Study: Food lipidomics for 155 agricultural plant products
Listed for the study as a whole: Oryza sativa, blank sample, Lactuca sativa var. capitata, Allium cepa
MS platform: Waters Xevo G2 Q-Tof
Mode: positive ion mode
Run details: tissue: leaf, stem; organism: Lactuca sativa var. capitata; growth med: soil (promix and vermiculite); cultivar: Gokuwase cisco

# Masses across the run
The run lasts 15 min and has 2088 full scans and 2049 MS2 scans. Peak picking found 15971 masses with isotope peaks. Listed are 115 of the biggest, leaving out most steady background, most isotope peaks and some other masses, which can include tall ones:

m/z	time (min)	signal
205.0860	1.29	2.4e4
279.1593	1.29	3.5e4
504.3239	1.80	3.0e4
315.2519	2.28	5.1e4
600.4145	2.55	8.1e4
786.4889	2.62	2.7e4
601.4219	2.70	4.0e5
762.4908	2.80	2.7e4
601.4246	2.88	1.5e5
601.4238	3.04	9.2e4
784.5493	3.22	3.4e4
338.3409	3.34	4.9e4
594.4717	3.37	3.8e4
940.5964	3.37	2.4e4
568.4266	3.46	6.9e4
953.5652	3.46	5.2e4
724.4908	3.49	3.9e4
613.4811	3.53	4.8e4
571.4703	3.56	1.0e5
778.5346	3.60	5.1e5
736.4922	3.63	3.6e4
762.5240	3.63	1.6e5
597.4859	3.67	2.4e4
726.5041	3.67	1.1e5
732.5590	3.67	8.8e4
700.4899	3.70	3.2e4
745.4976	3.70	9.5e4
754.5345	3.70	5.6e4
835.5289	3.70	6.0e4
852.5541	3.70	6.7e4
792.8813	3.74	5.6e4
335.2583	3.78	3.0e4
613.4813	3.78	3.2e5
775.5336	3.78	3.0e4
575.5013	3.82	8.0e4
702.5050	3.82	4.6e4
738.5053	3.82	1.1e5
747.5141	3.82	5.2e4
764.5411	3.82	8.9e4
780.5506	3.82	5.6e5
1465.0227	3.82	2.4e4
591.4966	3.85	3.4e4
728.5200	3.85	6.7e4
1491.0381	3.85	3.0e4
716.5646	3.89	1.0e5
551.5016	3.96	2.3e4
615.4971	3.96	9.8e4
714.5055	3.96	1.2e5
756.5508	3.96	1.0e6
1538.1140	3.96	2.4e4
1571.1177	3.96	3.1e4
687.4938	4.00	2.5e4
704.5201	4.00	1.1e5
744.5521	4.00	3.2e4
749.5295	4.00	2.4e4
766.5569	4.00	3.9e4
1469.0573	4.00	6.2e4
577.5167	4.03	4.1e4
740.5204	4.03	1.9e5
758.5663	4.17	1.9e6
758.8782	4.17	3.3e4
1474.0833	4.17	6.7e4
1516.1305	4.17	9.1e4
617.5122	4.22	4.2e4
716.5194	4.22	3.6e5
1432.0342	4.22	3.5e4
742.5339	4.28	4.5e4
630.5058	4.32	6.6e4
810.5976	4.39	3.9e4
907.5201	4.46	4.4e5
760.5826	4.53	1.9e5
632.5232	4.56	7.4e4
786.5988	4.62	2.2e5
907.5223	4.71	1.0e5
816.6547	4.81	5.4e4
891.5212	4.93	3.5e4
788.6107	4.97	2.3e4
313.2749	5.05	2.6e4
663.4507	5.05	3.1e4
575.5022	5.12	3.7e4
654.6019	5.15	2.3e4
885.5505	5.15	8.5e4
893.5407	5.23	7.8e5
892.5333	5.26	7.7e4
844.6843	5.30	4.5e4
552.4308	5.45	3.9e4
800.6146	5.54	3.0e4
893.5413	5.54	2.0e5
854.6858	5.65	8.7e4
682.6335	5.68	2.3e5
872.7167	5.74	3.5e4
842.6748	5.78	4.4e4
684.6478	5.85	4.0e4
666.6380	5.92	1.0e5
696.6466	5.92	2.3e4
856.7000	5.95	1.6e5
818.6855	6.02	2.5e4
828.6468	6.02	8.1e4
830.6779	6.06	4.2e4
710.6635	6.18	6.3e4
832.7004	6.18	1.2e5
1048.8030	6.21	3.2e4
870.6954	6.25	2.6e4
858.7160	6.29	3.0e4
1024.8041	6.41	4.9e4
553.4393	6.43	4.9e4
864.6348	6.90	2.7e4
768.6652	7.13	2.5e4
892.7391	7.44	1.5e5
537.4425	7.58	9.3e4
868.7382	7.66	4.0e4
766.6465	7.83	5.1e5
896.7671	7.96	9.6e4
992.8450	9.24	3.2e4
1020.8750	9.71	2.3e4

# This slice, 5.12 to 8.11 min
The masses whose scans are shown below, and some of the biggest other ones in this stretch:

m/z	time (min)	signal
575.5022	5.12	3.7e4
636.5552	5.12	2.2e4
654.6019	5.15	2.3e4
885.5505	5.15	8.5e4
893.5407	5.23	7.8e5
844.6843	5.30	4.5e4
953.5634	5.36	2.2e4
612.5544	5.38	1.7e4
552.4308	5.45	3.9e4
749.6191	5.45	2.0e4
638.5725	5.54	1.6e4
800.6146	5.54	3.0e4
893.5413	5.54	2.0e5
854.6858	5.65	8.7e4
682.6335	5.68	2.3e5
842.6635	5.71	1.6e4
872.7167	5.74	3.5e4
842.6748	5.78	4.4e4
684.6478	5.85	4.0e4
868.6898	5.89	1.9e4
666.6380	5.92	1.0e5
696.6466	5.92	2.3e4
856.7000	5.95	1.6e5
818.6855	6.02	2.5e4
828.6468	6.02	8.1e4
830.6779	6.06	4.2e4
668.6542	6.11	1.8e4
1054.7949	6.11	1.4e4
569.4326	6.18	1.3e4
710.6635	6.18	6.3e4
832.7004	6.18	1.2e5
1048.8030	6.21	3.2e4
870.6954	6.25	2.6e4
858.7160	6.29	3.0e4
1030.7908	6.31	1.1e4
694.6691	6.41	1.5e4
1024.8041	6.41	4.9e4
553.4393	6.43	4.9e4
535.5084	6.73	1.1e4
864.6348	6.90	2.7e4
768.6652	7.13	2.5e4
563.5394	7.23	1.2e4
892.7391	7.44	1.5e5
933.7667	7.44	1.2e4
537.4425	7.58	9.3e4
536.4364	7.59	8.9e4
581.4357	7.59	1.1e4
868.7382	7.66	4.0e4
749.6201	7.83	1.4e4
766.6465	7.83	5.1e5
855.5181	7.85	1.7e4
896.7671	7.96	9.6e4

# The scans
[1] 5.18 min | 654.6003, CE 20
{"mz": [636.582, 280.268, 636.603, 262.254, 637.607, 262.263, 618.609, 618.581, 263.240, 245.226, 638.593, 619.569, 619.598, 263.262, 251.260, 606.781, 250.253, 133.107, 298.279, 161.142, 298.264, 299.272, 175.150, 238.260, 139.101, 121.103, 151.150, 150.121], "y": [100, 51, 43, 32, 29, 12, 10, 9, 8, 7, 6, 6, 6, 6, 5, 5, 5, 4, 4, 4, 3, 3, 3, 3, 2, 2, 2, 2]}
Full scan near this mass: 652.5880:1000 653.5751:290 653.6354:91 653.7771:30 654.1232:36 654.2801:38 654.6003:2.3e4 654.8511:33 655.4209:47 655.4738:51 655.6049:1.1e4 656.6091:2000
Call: Best ion formula, uncertain: C40H80NO5+.

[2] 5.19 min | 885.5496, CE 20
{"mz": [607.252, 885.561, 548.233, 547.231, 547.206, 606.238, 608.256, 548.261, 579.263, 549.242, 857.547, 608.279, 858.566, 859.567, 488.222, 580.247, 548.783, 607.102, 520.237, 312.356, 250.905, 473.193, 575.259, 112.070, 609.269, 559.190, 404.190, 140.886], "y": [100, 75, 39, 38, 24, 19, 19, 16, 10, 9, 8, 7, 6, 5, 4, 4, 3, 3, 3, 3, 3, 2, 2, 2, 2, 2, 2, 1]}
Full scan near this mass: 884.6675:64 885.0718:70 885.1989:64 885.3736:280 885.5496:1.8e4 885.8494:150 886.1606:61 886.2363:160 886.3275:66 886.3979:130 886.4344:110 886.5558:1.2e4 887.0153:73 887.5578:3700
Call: C55H73N4O6+; most likely C55H72N4O6 as [M+H]+. No structure assigned. Likely class: Tetrapyrroles and derivatives. A better scan would help confirm this.
Peaks: 488.222 C33H30NO3+; 547.231 C33H31N4O4+; 548.233 C34H32N2O5+•; 548.261 C30H36N4O6+•; 549.242 C34H33N2O5+; 579.263 C34H35N4O5+; 580.247 C34H34N3O6+; 607.252 C35H35N4O6+; 608.279 C36H38N3O6+; 885.561 C55H73N4O6+ (precursor)

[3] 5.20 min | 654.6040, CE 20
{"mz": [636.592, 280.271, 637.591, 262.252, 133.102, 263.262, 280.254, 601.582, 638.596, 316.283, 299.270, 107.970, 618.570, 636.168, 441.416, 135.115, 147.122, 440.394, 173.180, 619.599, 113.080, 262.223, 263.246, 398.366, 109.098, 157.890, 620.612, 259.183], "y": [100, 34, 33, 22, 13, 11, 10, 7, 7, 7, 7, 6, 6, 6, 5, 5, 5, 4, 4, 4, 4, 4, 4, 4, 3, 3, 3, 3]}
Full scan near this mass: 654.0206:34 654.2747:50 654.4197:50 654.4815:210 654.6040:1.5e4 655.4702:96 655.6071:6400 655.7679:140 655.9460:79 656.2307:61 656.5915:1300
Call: Best ion formula, uncertain: C40H80NO5+.
Peaks: 133.102 C10H13+; 262.252 C18H32N+; 316.283 C18H38NO3+; 636.592 C40H78NO4+

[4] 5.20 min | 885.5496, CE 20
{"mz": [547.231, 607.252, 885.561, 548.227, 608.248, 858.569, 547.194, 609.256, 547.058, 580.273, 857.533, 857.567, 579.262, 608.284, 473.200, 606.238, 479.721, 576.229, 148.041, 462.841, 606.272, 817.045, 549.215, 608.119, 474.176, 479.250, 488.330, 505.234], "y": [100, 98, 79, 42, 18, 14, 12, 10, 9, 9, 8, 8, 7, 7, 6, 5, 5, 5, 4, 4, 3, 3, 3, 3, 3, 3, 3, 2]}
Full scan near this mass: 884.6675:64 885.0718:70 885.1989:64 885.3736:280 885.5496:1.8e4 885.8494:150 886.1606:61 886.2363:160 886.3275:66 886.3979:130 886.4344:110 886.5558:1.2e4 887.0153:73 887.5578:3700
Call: [M+H]+ of C55H72N4O6; a weak lead is Pheophytin-b, C=Cc1c(C)c2cc3nc(c4c5[nH]c(cc6nc(cc1[nH]2)C(C=O)=C6CC)c(C)c5C(=O)C4C(=O)OC)C(CCC(=O)OCC=C(C)CCCC(C)CCCC(C)CCCC(C)C)C3C or something close to it. Likely class: Tetrapyrroles and derivatives. A better scan would help confirm this.
Peaks: 547.194 C32H27N4O5+; 547.231 C33H31N4O4+; 548.227 C34H32N2O5+•; 579.262 C34H35N4O5+; 607.252 C35H35N4O6+; 885.561 C55H73N4O6+ (precursor)

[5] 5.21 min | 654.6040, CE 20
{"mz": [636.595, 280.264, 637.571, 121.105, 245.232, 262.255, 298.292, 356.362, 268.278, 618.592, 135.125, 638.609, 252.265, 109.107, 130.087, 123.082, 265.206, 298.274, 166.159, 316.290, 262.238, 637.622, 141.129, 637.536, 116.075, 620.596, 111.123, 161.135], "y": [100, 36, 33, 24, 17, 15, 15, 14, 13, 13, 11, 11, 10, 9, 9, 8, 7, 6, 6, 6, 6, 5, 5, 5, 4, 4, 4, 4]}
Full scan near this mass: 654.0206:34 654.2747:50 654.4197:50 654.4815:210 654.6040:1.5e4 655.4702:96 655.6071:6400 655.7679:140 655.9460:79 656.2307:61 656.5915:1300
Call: Best ion formula, uncertain: C40H80NO5+. A better scan would help confirm this.

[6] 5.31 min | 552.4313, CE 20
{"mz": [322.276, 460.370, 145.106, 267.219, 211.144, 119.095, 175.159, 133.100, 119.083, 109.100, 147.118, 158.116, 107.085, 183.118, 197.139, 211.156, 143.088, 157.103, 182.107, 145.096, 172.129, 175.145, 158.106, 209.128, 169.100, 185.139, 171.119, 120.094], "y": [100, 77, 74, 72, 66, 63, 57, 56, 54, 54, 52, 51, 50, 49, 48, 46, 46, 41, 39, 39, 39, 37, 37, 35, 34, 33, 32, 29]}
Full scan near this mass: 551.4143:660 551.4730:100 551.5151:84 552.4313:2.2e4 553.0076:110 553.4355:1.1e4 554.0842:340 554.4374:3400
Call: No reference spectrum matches. Formula: undetermined. Small ions: 147.118 C11H15+, 107.085 C8H11+.

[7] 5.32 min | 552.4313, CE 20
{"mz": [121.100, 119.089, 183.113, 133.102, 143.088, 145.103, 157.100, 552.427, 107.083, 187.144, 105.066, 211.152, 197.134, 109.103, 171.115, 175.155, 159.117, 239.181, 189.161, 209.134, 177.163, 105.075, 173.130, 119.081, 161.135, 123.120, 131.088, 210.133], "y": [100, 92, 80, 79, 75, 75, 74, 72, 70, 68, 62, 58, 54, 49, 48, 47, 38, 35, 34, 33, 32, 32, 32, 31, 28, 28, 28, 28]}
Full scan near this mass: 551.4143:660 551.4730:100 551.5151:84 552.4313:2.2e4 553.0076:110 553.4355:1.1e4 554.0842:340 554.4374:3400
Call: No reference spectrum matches. Formula: undetermined. Small ions: 159.117 C12H15+, 133.102 C10H13+, 119.081 C4H11N2O2+.

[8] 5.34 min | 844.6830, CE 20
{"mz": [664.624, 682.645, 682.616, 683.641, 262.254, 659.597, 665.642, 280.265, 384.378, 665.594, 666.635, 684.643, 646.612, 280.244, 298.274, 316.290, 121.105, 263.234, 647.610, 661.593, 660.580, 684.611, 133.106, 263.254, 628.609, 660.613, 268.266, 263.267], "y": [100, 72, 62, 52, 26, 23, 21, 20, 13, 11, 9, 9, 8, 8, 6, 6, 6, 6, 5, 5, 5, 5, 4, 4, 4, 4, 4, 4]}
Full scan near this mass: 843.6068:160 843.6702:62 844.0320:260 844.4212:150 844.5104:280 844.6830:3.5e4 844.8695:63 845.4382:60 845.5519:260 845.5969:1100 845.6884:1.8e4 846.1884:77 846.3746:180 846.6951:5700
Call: C48H94NO10+; most likely C48H93NO10 as [M+H]+. No structure assigned. Likely class: Sphingolipids.
Peaks: 262.254 C18H32N+; 280.265 C18H34NO+; 298.274 C18H36NO2+; 646.612 C42H80NO3+; 647.610 C46H79O+; 660.580 C38H78NO7+; 660.613 C39H82NO6+; 664.624 C42H82NO4+; 665.642 C43H85O4+; 682.616 C45H80NO3+; 684.611 C41H82NO6+

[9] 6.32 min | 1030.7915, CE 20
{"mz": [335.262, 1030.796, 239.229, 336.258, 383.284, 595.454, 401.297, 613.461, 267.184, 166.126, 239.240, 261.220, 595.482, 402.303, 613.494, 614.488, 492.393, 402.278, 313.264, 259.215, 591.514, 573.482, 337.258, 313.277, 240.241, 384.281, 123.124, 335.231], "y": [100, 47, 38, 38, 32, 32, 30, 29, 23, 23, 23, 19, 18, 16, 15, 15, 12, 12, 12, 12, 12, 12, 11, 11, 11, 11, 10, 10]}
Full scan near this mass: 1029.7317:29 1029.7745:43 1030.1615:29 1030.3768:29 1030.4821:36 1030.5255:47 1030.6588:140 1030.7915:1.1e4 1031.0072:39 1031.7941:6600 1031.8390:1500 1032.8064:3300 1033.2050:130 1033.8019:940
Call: Best ion formula, uncertain: C61H108NO11+. Another ion of the same compound would help confirm this.
Peaks: 261.220 C18H29O+; 267.184 C15H25NO3+•; 313.277 C22H35N+•; 335.262 C24H33N+•; 337.258 C17H37O6+; 383.284 C25H37NO2+•; 384.281 C29H36+•; 402.278 C28H36NO+; 402.303 C25H40NO3+; 492.393 C26H54NO7+; 591.514 C41H67O2+; 595.454 C35H63O7+; 614.488 C39H66O5+•; 1030.796 C61H108NO11+ (precursor)

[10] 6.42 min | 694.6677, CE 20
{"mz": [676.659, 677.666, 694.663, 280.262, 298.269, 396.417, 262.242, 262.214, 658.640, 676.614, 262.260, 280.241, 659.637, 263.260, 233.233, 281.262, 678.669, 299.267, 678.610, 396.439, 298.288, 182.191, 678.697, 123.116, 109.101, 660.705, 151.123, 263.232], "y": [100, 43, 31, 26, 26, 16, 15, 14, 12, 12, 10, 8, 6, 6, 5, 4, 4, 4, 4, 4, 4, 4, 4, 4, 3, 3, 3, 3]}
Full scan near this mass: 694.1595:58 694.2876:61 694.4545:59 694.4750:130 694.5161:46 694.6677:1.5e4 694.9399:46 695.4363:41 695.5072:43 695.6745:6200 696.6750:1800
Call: A weak lead: Cer 44:1;O3, C44H87NO4, [M+H]+. A better scan would help confirm this.
Peaks: 280.262 C18H34NO+; 659.637 C44H83O3+; 676.659 C44H86NO3+; 694.663 C44H88NO4+ (precursor)

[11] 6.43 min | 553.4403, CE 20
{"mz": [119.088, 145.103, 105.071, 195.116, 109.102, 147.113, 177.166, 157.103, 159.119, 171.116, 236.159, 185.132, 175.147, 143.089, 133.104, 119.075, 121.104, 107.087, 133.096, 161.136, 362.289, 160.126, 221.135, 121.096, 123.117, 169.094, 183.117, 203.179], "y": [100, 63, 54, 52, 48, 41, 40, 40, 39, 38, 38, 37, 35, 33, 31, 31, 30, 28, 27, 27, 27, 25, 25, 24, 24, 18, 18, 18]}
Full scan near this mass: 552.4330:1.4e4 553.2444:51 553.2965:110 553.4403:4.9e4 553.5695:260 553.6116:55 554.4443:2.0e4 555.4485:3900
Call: Best ion formula, uncertain: C40H57O+. Much of the strong signal is not assigned to this ion.

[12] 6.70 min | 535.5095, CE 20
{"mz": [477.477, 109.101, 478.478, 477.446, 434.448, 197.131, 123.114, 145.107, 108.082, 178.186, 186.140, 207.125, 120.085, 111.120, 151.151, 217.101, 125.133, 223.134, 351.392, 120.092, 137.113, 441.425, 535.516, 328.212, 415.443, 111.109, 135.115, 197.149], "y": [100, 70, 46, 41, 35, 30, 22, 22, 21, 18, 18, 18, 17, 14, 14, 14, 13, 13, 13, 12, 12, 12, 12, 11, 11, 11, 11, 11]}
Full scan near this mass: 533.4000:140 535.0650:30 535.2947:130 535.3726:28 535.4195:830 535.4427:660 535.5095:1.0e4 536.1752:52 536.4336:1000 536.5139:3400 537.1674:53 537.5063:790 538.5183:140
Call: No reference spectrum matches. Formula: undetermined. Small ions: 125.133 C9H17+, 109.101 C8H13+.

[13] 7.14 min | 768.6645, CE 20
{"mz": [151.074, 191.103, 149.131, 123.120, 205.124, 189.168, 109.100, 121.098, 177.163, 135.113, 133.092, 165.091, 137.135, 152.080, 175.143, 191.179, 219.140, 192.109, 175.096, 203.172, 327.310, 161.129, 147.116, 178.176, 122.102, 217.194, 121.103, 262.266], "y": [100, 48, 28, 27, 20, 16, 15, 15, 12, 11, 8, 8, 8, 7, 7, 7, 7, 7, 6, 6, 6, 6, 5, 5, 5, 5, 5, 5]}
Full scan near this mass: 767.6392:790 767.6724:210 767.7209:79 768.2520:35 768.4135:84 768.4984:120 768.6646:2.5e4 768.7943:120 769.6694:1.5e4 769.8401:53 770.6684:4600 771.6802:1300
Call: Best ion formula, uncertain: C53H86NO2+. A better scan would help confirm this.

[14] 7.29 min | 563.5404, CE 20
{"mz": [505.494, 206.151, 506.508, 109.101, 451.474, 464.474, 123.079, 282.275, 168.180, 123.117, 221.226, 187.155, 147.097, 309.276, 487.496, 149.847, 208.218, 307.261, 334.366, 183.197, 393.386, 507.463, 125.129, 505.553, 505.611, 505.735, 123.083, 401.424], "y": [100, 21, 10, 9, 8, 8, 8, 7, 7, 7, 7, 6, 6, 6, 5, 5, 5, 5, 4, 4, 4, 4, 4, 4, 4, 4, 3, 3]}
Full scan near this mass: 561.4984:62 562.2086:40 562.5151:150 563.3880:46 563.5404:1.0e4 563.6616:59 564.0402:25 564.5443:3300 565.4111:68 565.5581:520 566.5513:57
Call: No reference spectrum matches. Formula: undetermined. Small ions: 123.117 C9H15+, 109.101 C8H13+.

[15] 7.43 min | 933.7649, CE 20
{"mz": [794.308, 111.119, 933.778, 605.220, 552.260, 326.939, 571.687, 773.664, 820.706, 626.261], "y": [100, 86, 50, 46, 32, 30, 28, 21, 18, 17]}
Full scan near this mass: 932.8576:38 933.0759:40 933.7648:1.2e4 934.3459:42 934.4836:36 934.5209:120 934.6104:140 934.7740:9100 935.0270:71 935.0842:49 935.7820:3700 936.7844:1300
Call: The ion is C59H101N2O6+. Another ion of the same compound would help confirm this. Much of the strong signal is not assigned to this ion.

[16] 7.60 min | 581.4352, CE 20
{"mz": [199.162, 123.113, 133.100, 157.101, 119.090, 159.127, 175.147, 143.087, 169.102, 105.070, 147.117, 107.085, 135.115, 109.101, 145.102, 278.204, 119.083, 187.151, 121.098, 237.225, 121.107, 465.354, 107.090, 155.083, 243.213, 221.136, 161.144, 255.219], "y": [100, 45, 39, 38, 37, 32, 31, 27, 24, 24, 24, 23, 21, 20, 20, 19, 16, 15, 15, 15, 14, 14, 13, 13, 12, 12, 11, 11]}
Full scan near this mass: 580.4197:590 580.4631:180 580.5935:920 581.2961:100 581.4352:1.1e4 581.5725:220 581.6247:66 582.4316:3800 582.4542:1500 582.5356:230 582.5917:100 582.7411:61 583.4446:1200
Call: Best ion formula, uncertain: C41H57O2+. A better scan would help confirm this. Much of the strong signal is not assigned to this ion.

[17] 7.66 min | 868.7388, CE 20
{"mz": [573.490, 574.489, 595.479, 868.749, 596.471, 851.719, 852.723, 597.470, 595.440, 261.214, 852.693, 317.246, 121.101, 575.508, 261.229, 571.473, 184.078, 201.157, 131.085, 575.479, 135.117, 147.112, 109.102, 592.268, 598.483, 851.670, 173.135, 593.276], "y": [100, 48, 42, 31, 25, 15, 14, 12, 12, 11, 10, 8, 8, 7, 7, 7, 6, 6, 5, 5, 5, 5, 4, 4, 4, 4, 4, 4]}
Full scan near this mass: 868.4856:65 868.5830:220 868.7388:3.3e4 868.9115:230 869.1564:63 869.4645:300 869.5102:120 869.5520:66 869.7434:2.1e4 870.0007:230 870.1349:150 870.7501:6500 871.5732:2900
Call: The ion is C55H98NO6+. Likely class: Glycerolipids. A better scan would help confirm this.
Peaks: 131.085 C10H11+; 135.117 C10H15+; 317.246 C21H33O2+; 571.473 C37H63O4+; 573.490 C37H65O4+; 595.479 C35H65NO6+•; 596.471 C38H62NO4+; 598.483 C38H64NO4+; 852.723 C55H96O6+•; 868.749 C55H98NO6+ (precursor)

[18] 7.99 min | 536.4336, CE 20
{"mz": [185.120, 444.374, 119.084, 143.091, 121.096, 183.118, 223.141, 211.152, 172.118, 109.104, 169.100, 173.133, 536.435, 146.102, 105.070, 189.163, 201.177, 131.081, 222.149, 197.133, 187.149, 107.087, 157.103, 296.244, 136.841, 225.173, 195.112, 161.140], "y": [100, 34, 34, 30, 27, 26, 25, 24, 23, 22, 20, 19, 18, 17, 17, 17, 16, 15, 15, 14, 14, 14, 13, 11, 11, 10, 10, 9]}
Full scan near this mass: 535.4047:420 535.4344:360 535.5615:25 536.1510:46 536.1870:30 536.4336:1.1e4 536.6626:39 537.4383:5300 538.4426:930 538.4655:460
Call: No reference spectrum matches. Formula: undetermined. Small ions: 173.133 C13H17+, 172.118 C6H14N5O+, 161.140 C6H17N4O+, 131.081 C5H11N2O2+, 105.070 C8H9+.

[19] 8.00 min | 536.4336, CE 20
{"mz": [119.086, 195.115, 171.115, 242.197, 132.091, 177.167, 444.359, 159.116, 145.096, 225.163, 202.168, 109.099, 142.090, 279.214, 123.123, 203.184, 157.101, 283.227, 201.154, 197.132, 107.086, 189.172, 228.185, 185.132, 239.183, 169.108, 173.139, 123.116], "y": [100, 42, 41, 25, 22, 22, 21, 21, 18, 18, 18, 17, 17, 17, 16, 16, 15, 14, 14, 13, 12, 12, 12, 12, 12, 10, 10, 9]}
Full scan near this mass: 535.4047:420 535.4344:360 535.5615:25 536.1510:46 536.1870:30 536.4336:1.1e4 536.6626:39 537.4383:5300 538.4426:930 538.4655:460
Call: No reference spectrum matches. Formula: undetermined. Small ions: 169.108 C7H13N4O+, 157.101 C12H13+, 145.096 C6H13N2O2+, 119.086 C9H11+, 107.086 C8H11+.

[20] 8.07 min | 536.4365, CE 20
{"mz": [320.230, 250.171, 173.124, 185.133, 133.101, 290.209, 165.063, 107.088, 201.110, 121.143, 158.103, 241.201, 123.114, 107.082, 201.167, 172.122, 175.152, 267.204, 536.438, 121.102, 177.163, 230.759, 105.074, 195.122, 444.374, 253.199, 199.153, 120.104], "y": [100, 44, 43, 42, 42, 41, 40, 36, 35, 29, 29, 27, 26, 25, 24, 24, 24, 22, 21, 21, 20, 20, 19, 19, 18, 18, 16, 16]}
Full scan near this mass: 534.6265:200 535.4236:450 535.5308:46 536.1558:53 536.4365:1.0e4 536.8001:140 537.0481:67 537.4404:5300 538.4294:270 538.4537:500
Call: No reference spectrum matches. Formula: undetermined. Small ions: 133.101 C10H13+.

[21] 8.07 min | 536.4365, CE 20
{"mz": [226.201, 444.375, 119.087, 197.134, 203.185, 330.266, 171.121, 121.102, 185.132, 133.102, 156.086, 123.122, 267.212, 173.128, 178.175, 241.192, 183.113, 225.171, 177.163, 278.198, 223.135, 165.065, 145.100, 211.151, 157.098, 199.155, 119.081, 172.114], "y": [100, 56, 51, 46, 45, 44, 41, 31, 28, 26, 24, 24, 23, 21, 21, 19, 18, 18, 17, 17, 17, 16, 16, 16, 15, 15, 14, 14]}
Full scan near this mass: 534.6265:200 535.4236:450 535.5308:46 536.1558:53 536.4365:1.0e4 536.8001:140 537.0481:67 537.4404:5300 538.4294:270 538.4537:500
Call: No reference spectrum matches. Formula: undetermined. Small ions: 133.102 C10H13+, 119.081 C4H11N2O2+.

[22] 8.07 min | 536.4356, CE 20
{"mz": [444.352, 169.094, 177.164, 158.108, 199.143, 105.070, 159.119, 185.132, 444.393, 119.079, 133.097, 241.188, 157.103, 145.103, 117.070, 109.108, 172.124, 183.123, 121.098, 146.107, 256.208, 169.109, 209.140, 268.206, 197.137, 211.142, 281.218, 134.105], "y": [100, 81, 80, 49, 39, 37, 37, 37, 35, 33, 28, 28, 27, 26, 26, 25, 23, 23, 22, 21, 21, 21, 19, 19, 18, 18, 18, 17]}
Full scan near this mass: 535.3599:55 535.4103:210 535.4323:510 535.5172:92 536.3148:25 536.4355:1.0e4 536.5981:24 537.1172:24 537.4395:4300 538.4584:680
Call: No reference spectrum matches. Formula: undetermined. Small ions: 117.070 C9H9+, 105.070 C8H9+.

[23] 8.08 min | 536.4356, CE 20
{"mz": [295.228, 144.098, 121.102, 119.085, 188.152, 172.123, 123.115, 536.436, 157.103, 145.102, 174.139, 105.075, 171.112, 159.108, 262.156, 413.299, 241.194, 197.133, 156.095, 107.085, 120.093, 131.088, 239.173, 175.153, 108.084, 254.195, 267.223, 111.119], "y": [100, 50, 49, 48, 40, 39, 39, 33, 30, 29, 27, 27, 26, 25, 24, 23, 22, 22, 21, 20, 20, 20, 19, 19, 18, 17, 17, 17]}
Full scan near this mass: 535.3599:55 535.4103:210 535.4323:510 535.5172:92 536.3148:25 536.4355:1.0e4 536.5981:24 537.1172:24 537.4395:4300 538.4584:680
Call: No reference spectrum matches. Formula: undetermined. Small ions: 145.102 C11H13+, 119.085 C9H11+, 107.085 C8H11+.

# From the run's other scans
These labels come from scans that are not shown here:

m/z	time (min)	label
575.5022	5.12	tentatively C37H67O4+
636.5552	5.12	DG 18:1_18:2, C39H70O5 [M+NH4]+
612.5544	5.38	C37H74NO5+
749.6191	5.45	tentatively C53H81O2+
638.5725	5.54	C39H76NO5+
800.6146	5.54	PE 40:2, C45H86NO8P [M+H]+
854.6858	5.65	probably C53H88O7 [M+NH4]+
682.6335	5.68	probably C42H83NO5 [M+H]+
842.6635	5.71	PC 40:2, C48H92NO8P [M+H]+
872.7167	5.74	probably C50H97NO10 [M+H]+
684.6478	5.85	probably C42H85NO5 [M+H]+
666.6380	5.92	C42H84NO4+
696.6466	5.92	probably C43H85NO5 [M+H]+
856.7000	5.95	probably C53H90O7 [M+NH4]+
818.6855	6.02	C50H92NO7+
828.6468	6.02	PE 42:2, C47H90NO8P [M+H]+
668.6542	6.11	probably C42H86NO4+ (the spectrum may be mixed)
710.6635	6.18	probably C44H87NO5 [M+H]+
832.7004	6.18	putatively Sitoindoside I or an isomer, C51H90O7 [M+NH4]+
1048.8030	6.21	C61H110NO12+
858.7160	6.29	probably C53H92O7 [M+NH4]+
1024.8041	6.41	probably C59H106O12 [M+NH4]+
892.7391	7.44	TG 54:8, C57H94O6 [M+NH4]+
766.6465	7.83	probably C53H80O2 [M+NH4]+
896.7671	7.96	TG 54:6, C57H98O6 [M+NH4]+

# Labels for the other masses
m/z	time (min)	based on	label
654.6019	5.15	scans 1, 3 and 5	tentatively C40H80NO5+
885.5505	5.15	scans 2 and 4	tentatively Pheophytin-b or an isomer, C55H72N4O6 [M+H]+
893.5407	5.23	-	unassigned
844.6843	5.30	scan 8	probably C48H93NO10 [M+H]+
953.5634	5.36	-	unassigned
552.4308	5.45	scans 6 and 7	unassigned
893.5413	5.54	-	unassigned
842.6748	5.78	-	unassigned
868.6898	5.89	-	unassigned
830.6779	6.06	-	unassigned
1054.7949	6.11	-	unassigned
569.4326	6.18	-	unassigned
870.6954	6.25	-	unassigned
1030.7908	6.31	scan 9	tentatively C61H108NO11+
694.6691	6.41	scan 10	tentatively Cer 44:1;O3, C44H87NO4 [M+H]+
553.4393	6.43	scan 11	tentatively C40H57O+ (the spectrum may be mixed)
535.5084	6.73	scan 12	unassigned
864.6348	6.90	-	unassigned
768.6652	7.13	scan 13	tentatively C53H86NO2+
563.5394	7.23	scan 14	unassigned
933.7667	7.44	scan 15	probably C59H101N2O6+ (the spectrum may be mixed)
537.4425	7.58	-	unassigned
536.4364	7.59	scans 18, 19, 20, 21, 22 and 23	unassigned
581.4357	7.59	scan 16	tentatively C41H57O2+ (the spectrum may be mixed)
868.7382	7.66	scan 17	probably C55H98NO6+
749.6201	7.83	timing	probably [M+H]+ of the molecule that gives 766.6465 (C53H80O2)
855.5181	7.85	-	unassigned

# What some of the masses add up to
- At 7.83 min, 2 masses probably come from one molecule, C53H80O2: 766.6465 [M+NH4]+ and 749.6201 [M+H]+.